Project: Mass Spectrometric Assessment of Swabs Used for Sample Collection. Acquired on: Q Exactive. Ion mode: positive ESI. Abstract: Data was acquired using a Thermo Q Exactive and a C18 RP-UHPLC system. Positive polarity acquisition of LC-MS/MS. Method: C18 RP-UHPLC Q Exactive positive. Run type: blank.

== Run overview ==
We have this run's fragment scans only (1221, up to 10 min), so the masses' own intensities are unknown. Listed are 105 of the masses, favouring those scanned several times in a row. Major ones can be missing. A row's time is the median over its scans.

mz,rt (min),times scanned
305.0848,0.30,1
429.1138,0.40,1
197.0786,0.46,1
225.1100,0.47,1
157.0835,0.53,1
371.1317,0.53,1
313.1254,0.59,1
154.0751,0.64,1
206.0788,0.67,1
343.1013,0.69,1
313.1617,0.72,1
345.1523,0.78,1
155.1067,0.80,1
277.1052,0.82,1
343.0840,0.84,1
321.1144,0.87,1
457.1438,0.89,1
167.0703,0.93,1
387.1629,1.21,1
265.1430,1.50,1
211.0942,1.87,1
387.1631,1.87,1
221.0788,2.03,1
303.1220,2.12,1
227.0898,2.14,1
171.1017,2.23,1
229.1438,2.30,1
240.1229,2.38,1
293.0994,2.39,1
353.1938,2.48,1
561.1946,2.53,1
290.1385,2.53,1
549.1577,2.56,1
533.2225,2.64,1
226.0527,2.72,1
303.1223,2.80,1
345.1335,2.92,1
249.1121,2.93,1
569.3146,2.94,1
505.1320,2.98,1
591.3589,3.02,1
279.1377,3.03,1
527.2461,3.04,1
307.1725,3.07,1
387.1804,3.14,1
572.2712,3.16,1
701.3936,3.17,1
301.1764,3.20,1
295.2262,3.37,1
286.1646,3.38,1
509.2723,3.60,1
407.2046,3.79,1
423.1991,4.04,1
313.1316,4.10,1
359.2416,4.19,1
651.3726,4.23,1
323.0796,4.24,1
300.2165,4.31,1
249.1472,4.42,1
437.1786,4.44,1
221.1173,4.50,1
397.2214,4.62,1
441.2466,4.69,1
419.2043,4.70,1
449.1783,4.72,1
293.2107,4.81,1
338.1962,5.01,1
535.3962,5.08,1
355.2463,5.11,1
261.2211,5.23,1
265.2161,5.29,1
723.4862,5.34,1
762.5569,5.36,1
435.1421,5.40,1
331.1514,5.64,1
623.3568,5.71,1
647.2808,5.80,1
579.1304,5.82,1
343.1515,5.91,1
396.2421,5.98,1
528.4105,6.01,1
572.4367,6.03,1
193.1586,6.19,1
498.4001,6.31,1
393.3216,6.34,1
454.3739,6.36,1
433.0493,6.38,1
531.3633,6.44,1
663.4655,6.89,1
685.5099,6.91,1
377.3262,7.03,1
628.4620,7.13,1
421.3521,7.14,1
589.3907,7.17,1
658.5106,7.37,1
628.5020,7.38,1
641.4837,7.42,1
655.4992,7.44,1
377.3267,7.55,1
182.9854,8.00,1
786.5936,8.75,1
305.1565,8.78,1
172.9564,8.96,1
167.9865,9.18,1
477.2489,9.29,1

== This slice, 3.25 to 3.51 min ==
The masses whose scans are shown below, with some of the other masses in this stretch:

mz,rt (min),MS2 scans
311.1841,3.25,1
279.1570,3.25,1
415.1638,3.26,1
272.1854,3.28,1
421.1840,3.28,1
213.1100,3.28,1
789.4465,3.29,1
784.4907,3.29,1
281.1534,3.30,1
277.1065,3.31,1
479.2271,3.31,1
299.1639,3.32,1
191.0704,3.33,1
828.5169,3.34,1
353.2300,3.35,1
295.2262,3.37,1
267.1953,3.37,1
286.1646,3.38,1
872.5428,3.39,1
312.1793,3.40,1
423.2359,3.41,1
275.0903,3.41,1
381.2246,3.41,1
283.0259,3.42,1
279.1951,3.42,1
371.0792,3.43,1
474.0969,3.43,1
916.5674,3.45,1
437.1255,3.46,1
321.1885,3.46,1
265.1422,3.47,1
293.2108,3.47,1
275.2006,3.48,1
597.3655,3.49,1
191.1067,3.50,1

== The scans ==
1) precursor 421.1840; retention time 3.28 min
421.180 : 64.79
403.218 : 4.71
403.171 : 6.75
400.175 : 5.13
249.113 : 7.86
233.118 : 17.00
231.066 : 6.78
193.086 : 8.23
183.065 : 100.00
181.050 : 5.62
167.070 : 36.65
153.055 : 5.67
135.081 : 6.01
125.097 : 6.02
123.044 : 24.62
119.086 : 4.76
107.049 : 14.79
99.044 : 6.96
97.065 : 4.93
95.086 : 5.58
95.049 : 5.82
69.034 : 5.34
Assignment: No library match. Candidate ion formulas, none certain: C22H29O8+ 0.68. The first would be C22H28O8 as [M+H]+. Assuming C22H29O8+: fragments: 249.113 C14H17O4+, 233.118 C14H17O3+, 231.066 C13H11O4+, 193.086 C11H13O3+, 183.065 C9H11O4+, 181.050 C9H9O4+, 167.070 C9H11O3+, 153.055 C8H9O3+, 135.081 C9H11O+, 125.097 C8H13O+, 123.044 C7H7O2+, 119.086 C9H11+, 107.049 C7H7O+, 99.044 C5H7O2+, 97.065 C6H9O+, 95.086 C7H11+, 95.049 C6H7O+, 69.034 C4H5O+.

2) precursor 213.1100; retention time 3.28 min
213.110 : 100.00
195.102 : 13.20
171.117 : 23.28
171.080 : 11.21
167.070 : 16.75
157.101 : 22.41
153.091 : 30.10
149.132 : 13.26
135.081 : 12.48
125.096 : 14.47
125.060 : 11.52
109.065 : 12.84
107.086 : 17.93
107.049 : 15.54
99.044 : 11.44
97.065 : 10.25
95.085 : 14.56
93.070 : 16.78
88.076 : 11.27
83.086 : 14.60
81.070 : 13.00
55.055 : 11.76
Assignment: Reads as inorganic or metal-containing ion. A better scan would help confirm this.

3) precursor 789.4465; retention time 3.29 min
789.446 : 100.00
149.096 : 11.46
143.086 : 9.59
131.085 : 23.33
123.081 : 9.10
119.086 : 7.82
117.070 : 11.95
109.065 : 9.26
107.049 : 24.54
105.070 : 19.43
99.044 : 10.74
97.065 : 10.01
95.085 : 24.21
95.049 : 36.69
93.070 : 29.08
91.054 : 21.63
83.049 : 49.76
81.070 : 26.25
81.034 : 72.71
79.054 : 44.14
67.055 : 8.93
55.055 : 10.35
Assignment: [M+Na]+ of C34H70O18, probably HO-PEG17-OH, OCCOCCOCCOCCOCCOCCOCCOCCOCCOCCOCCOCCOCCOCCOCCOCCOCCO. This ion alone may not settle the call.
Peak formulas, by exact mass:
- 55.055 = C4H7+
- 67.055 = C5H7+
- 79.054 = C6H7+
- 81.034 = C5H5O+
- 81.070 = C6H9+
- 83.049 = C5H7O+
- 91.054 = C7H7+
- 93.070 = C7H9+
- 95.049 = C6H7O+
- 95.085 = C7H11+
- 97.065 = C6H9O+
- 99.044 = C5H7O2+
- 105.070 = C8H9+
- 107.049 = C7H7O+
- 109.065 = C7H9O+
- 117.070 = C9H9+
- 119.086 = C9H11+
- 123.081 = C8H11O+
- 131.085 = C10H11+
- 143.086 = C11H11+
- 149.096 = C10H13O+
- 789.446 = precursor

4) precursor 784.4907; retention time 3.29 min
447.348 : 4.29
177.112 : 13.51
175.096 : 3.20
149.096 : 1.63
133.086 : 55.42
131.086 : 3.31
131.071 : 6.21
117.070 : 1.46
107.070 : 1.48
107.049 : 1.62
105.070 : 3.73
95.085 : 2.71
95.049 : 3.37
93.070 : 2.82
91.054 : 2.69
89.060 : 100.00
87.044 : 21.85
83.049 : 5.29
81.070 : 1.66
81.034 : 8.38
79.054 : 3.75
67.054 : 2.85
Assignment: Appears at about the same time as scan 3, and together they fit one molecule, C34H70O18, as [M+Na]+ there and [M+NH4]+ here. [M+NH4]+ of C34H70O18, probably HO-PEG17-OH, OCCOCCOCCOCCOCCOCCOCCOCCOCCOCCOCCOCCOCCOCCOCCOCCOCCO. Class: Organooxygen compounds. A better scan would help confirm this.
Possible structures for C34H70O18 [M+NH4]+ (probability):
- HO-PEG17-OH, OCCOCCOCCOCCOCCOCCOCCOCCOCCOCCOCCOCCOCCOCCOCCOCCOCCO: 0.79
- none of these: 0.21
Peak formulas, by exact mass:
- 81.034 = C5H5O+
- 83.049 = C5H7O+
- 87.044 = C4H7O2+
- 89.060 = C4H9O2+
- 131.071 = C6H11O3+
- 133.086 = C6H13O3+
- 177.112 = C8H17O4+

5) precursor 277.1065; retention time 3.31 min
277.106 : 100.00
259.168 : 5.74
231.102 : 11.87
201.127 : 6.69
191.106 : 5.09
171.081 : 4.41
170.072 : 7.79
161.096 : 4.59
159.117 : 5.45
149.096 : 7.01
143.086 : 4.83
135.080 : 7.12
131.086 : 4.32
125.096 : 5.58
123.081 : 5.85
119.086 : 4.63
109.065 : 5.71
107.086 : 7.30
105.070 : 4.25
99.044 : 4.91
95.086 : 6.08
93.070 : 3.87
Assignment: Ion C15H17O5+; neutral C15H16O5, RDBE 8; structure open.
Peak formulas, by exact mass:
- 93.070 = C7H9+
- 95.086 = C7H11+
- 99.044 = C5H7O2+
- 105.070 = C8H9+
- 107.086 = C8H11+
- 109.065 = C7H9O+
- 119.086 = C9H11+
- 123.081 = C8H11O+
- 125.096 = C8H13O+
- 131.086 = C10H11+
- 135.080 = C9H11O+
- 143.086 = C11H11+
- 149.096 = C10H13O+
- 159.117 = C12H15+
- 161.096 = C11H13O+
- 170.072 = C12H10O+•
- 171.081 = C12H11O+
- 191.106 = C12H15O2+
- 231.102 = C14H15O3+
- 277.106 = precursor

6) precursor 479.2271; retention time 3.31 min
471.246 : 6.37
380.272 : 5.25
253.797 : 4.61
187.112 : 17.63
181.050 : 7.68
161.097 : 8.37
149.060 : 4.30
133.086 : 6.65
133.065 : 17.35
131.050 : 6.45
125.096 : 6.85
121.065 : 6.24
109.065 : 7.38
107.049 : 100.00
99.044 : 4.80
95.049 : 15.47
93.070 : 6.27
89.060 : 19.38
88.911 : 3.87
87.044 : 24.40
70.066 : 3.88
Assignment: C25H35O9+; most likely C25H34O9 as [M+H]+. No structure assigned.
Peak formulas, by exact mass:
- 87.044 = C4H7O2+
- 89.060 = C4H9O2+
- 93.070 = C7H9+
- 95.049 = C6H7O+
- 99.044 = C5H7O2+
- 107.049 = C7H7O+
- 109.065 = C7H9O+
- 121.065 = C8H9O+
- 125.096 = C8H13O+
- 131.050 = C9H7O+
- 133.065 = C9H9O+
- 133.086 = C6H13O3+
- 149.060 = C9H9O2+
- 161.097 = C11H13O+
- 181.050 = C9H9O4+
- 187.112 = C13H15O+

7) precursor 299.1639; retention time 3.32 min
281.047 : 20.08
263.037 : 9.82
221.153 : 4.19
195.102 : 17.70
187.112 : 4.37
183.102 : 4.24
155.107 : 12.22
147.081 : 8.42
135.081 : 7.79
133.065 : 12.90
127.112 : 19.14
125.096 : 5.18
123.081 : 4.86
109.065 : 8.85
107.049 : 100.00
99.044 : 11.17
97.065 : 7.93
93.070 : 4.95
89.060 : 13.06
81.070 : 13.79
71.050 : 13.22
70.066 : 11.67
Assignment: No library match. No formula scored well. Small ions: 155.107 C9H15O2+, 135.081 C9H11O+, 109.065 C7H9O+, 107.049 C7H7O+, 99.044 C5H7O2+, 97.065 C6H9O+, 89.060 C4H9O2+, 81.070 C6H9+, 71.050 C4H7O+, 70.066 C4H8N+.

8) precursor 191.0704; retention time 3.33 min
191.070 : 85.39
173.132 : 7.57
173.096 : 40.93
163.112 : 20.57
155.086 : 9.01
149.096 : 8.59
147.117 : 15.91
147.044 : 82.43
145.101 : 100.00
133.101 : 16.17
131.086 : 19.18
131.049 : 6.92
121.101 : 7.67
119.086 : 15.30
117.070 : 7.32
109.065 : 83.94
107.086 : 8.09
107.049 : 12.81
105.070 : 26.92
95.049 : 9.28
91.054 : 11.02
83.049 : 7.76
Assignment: Composition C11H11O3+; not identified further.
Peak formulas, by exact mass:
- 83.049 = C5H7O+
- 91.054 = C7H7+
- 95.049 = C6H7O+
- 105.070 = C8H9+
- 107.049 = C7H7O+
- 107.086 = C8H11+
- 109.065 = C7H9O+
- 117.070 = C9H9+
- 119.086 = C9H11+
- 131.049 = C9H7O+
- 147.044 = C9H7O2+
- 191.070 = precursor

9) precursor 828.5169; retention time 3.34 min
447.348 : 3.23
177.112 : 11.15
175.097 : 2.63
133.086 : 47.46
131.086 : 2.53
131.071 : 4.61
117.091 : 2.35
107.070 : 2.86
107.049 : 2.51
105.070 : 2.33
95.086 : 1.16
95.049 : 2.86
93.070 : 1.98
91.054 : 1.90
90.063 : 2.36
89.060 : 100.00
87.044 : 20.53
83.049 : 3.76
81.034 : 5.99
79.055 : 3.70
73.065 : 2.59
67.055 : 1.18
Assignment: [M+NH4]+ of C36H74O19; best candidate, uncertain: OCCOCCOCCOCCOCCOCCOCCOCCOCCOCCOCCOCCOCCOCCOCCOCCOCCOCCO. Class: Organooxygen compounds.
Possible structures for C36H74O19 [M+NH4]+ (probability):
- OCCOCCOCCOCCOCCOCCOCCOCCOCCOCCOCCOCCOCCOCCOCCOCCOCCOCCO: 0.69
- none of these: 0.31
Peak formulas, by exact mass:
- 81.034 = C5H5O+
- 87.044 = C4H7O2+
- 89.060 = C4H9O2+
- 131.071 = C6H11O3+
- 133.086 = C6H13O3+
- 177.112 = C8H17O4+

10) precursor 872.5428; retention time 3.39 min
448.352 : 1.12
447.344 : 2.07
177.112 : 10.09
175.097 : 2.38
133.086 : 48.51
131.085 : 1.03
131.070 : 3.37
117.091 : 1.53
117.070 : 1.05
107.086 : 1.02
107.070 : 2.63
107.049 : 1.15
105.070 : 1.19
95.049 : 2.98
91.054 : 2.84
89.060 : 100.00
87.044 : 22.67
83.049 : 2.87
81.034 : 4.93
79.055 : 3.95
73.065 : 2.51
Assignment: [M+NH4]+ of C38H78O20, probably OCCOCCOCCOCCOCCOCCOCCOCCOCCOCCOCCOCCOCCOCCOCCOCCOCCOCCOCCO. Class: Organooxygen compounds.
Possible structures for C38H78O20 [M+NH4]+ (probability):
- OCCOCCOCCOCCOCCOCCOCCOCCOCCOCCOCCOCCOCCOCCOCCOCCOCCOCCOCCO: 0.73
- none of these: 0.27
Peak formulas, by exact mass:
- 81.034 = C5H5O+
- 87.044 = C4H7O2+
- 89.060 = C4H9O2+
- 133.086 = C6H13O3+
- 177.112 = C8H17O4+

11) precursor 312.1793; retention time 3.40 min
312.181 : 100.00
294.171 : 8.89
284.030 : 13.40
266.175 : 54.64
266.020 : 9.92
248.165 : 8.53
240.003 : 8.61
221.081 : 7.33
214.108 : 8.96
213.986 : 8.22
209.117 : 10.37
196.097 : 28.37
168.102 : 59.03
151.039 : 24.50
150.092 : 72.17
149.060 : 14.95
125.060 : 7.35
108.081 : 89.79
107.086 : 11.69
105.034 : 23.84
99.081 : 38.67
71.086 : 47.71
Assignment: Best ion formula, uncertain: C16H26NO5+.
Peak formulas, by exact mass:
- 71.086 = C5H11+
- 99.081 = C6H11O+
- 105.034 = C7H5O+
- 107.086 = C8H11+
- 108.081 = C7H10N+
- 125.060 = C7H9O2+
- 149.060 = C9H9O2+
- 150.092 = C9H12NO+
- 151.039 = C8H7O3+
- 168.102 = C9H14NO2+
- 196.097 = C10H14NO3+
- 209.117 = C12H17O3+
- 214.108 = C10H16NO4+
- 248.165 = C15H22NO2+
- 266.175 = C15H24NO3+
- 294.171 = C16H24NO4+
- 312.181 = precursor

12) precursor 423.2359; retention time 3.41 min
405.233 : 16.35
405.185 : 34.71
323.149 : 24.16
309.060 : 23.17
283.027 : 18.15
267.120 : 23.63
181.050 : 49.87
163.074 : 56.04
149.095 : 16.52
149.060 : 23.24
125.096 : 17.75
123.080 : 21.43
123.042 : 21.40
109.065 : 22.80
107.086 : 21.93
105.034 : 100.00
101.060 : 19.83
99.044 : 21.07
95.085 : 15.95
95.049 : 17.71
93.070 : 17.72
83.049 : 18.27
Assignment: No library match. No formula scored well. Small ions: 125.096 C8H13O+, 107.086 C8H11+, 101.060 C5H9O2+, 99.044 C5H7O2+, 95.085 C7H11+, 95.049 C6H7O+, 93.070 C7H9+, 83.049 C5H7O+.

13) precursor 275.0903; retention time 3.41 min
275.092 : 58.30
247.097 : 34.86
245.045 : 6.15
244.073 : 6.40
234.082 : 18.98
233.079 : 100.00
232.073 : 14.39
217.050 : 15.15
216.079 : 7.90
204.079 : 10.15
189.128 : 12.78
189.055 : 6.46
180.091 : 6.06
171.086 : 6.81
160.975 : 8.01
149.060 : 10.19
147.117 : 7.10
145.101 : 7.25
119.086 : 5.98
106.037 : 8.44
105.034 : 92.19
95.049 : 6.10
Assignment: Best ion formula, uncertain: C15H15O5+. A better scan would help confirm this.
Peak formulas, by exact mass:
- 95.049 = C6H7O+
- 105.034 = C7H5O+
- 119.086 = C9H11+
- 145.101 = C11H13+
- 149.060 = C9H9O2+
- 189.055 = C11H9O3+
- 204.079 = C12H12O3+•
- 217.050 = C12H9O4+
- 232.073 = C13H12O4+•
- 245.045 = C13H9O5+
- 247.097 = C14H15O4+
- 275.092 = precursor

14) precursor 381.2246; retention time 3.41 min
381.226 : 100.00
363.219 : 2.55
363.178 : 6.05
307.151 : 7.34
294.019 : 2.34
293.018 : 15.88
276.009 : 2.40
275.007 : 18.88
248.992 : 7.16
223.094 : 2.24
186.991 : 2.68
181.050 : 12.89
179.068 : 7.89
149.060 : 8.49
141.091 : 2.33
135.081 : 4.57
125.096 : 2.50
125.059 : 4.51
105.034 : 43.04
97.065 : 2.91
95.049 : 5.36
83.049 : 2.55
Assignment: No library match. No formula scored well. Small ions: 135.081 C9H11O+, 125.096 C8H13O+, 97.065 C6H9O+, 95.049 C6H7O+, 83.049 C5H7O+.

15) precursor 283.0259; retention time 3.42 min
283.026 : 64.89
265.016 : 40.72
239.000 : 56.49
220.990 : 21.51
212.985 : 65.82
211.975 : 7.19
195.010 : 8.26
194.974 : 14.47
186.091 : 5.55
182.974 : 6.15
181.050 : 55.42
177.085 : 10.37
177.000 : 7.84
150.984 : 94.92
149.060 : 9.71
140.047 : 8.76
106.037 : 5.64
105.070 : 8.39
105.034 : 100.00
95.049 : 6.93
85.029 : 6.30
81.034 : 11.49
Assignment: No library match. Candidate ion formulas, none certain: C12H11O6S+ 0.54. The first would be C12H10O6S as [M+H]+. Assuming C12H11O6S+: assigned ions: 265.016 C12H9O5S+, 239.000 C10H7O5S+, 212.985 C8H5O5S+, 195.010 C9H7O3S+, 181.050 C9H9O4+, 177.000 C9H5O2S+, 149.060 C9H9O2+, 105.070 C8H9+, 105.034 C7H5O+, 95.049 C6H7O+, 85.029 C4H5O2+, 81.034 C5H5O+. Precursor loses H2O to 265.016, C5H8O4 to 150.984.

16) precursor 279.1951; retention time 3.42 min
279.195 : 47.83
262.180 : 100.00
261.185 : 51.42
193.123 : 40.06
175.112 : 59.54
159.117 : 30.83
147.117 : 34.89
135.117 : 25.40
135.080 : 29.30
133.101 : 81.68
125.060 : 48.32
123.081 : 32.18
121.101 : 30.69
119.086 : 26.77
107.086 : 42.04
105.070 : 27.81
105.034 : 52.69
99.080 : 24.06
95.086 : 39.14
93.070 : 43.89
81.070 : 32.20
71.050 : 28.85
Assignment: C17H27O3+; most likely C17H26O3 as [M+H]+. No structure assigned.
Peak formulas, by exact mass:
- 71.050 = C4H7O+
- 81.070 = C6H9+
- 93.070 = C7H9+
- 95.086 = C7H11+
- 99.080 = C6H11O+
- 105.034 = C7H5O+
- 105.070 = C8H9+
- 107.086 = C8H11+
- 119.086 = C9H11+
- 121.101 = C9H13+
- 123.081 = C8H11O+
- 125.060 = C7H9O2+
- 133.101 = C10H13+
- 135.080 = C9H11O+
- 135.117 = C10H15+
- 147.117 = C11H15+
- 159.117 = C12H15+
- 175.112 = C12H15O+
- 193.123 = C12H17O2+
- 261.185 = C17H25O2+
- 279.195 = precursor

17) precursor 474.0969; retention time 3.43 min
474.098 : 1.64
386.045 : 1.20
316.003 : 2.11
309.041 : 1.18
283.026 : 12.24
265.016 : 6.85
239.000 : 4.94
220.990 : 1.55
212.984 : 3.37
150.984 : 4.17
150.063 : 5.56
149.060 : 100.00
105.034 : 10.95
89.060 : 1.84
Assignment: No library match. Candidate ion formulas, none certain: C21H20N3O8S+ 0.23.

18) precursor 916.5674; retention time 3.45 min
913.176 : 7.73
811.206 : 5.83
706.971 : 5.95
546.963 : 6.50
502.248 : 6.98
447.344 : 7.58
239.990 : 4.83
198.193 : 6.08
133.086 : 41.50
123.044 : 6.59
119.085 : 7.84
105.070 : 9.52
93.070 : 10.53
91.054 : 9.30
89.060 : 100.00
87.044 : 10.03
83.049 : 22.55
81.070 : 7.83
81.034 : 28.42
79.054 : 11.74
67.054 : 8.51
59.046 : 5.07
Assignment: [M+NH4]+ of C40H82O21, probably OCCOCCOCCOCCOCCOCCOCCOCCOCCOCCOCCOCCOCCOCCOCCOCCOCCOCCOCCOCCO. Class: Organooxygen compounds. A better scan would help confirm this.
Possible structures for C40H82O21 [M+NH4]+ (probability):
- OCCOCCOCCOCCOCCOCCOCCOCCOCCOCCOCCOCCOCCOCCOCCOCCOCCOCCOCCOCCO: 0.72
- none of these: 0.28
Peak formulas, by exact mass:
- 67.054 = C5H7+
- 79.054 = C6H7+
- 81.034 = C5H5O+
- 81.070 = C6H9+
- 83.049 = C5H7O+
- 87.044 = C4H7O2+
- 89.060 = C4H9O2+
- 91.054 = C7H7+
- 93.070 = C7H9+
- 105.070 = C8H9+
- 119.085 = C9H11+
- 123.044 = C7H7O2+
- 133.086 = C6H13O3+
- 502.248 = C20H40NO13+

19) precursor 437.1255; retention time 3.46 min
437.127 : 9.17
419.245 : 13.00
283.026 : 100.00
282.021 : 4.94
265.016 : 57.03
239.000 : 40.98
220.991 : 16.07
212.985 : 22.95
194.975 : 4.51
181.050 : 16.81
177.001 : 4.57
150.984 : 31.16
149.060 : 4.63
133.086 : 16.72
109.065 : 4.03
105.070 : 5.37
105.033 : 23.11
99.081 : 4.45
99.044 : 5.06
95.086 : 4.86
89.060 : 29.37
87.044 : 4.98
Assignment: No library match. No formula scored well. Small ions: 133.086 C6H13O3+, 105.070 C8H9+, 99.044 C5H7O2+, 89.060 C4H9O2+.

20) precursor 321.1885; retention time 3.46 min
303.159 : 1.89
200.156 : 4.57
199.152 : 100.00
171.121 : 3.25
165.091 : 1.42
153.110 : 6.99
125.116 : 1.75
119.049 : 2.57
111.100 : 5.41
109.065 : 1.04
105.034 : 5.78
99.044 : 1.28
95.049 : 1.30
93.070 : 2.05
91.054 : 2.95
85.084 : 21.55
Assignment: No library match. Candidate ion formulas, none certain: C19H29O2S+ 0.37.

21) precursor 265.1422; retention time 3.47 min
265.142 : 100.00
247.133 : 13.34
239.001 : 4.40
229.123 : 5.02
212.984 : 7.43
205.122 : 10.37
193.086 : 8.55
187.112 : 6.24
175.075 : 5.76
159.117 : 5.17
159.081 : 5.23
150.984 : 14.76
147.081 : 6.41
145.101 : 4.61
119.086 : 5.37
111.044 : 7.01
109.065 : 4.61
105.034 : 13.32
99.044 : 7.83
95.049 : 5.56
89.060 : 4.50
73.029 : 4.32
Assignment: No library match. No formula scored well. Precursor loses H2O to 247.133, C2H4O2 to 205.122, C6H10O4 to 119.086. Small ions: 159.117 C12H15+, 145.101 C11H13+, 119.086 C9H11+, 111.044 C6H7O2+, 109.065 C7H9O+, 99.044 C5H7O2+, 95.049 C6H7O+, 89.060 C4H9O2+, 73.029 C3H5O2+.

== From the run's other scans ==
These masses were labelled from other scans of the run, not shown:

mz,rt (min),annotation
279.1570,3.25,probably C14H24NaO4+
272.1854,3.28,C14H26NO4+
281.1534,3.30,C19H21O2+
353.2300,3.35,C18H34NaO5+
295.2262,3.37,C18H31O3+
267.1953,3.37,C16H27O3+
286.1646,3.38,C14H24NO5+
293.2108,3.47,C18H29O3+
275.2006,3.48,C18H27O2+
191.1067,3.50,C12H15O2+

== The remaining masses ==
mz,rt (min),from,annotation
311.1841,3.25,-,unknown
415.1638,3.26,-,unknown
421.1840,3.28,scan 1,unknown
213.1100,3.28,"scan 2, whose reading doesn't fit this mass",unknown
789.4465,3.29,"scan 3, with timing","probably [M+Na]+ of the molecule that gives 784.4907 (likely HO-PEG17-OH), usually a lab contaminant"
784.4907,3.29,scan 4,"likely HO-PEG17-OH, C34H70O18 [M+NH4]+, usually a lab contaminant"
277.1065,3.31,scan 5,C15H17O5+
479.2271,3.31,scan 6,probably C25H34O9 [M+H]+
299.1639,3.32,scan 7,unknown
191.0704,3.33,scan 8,C11H11O3+
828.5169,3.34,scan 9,"tentatively OCCOCCOCCOCCOCCOCCOCCOCCOCCOCCOCCOCCOCCOCCOCCOCCOCCOCCO, C36H74O19 [M+NH4]+, usually a lab contaminant"
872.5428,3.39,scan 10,"likely OCCOCCOCCOCCOCCOCCOCCOCCOCCOCCOCCOCCOCCOCCOCCOCCOCCOCCOCCO, C38H78O20 [M+NH4]+, usually a lab contaminant"
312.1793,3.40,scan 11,tentatively C16H26NO5+
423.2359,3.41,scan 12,unknown
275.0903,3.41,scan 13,tentatively C15H15O5+
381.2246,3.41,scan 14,unknown
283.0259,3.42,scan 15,unknown
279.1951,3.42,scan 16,probably C17H26O3 [M+H]+
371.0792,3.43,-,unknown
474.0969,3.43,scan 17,unknown
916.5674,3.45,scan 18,"likely OCCOCCOCCOCCOCCOCCOCCOCCOCCOCCOCCOCCOCCOCCOCCOCCOCCOCCOCCOCCO, C40H82O21 [M+NH4]+, usually a lab contaminant"
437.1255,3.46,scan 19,unknown
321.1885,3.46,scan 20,unknown
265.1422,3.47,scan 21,unknown
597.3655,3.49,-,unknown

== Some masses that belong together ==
- At 3.29 min, 2 masses probably come from one molecule, likely HO-PEG17-OH (C34H70O18), usually a lab contaminant: 784.4907 [M+NH4]+ and 789.4465 [M+Na]+.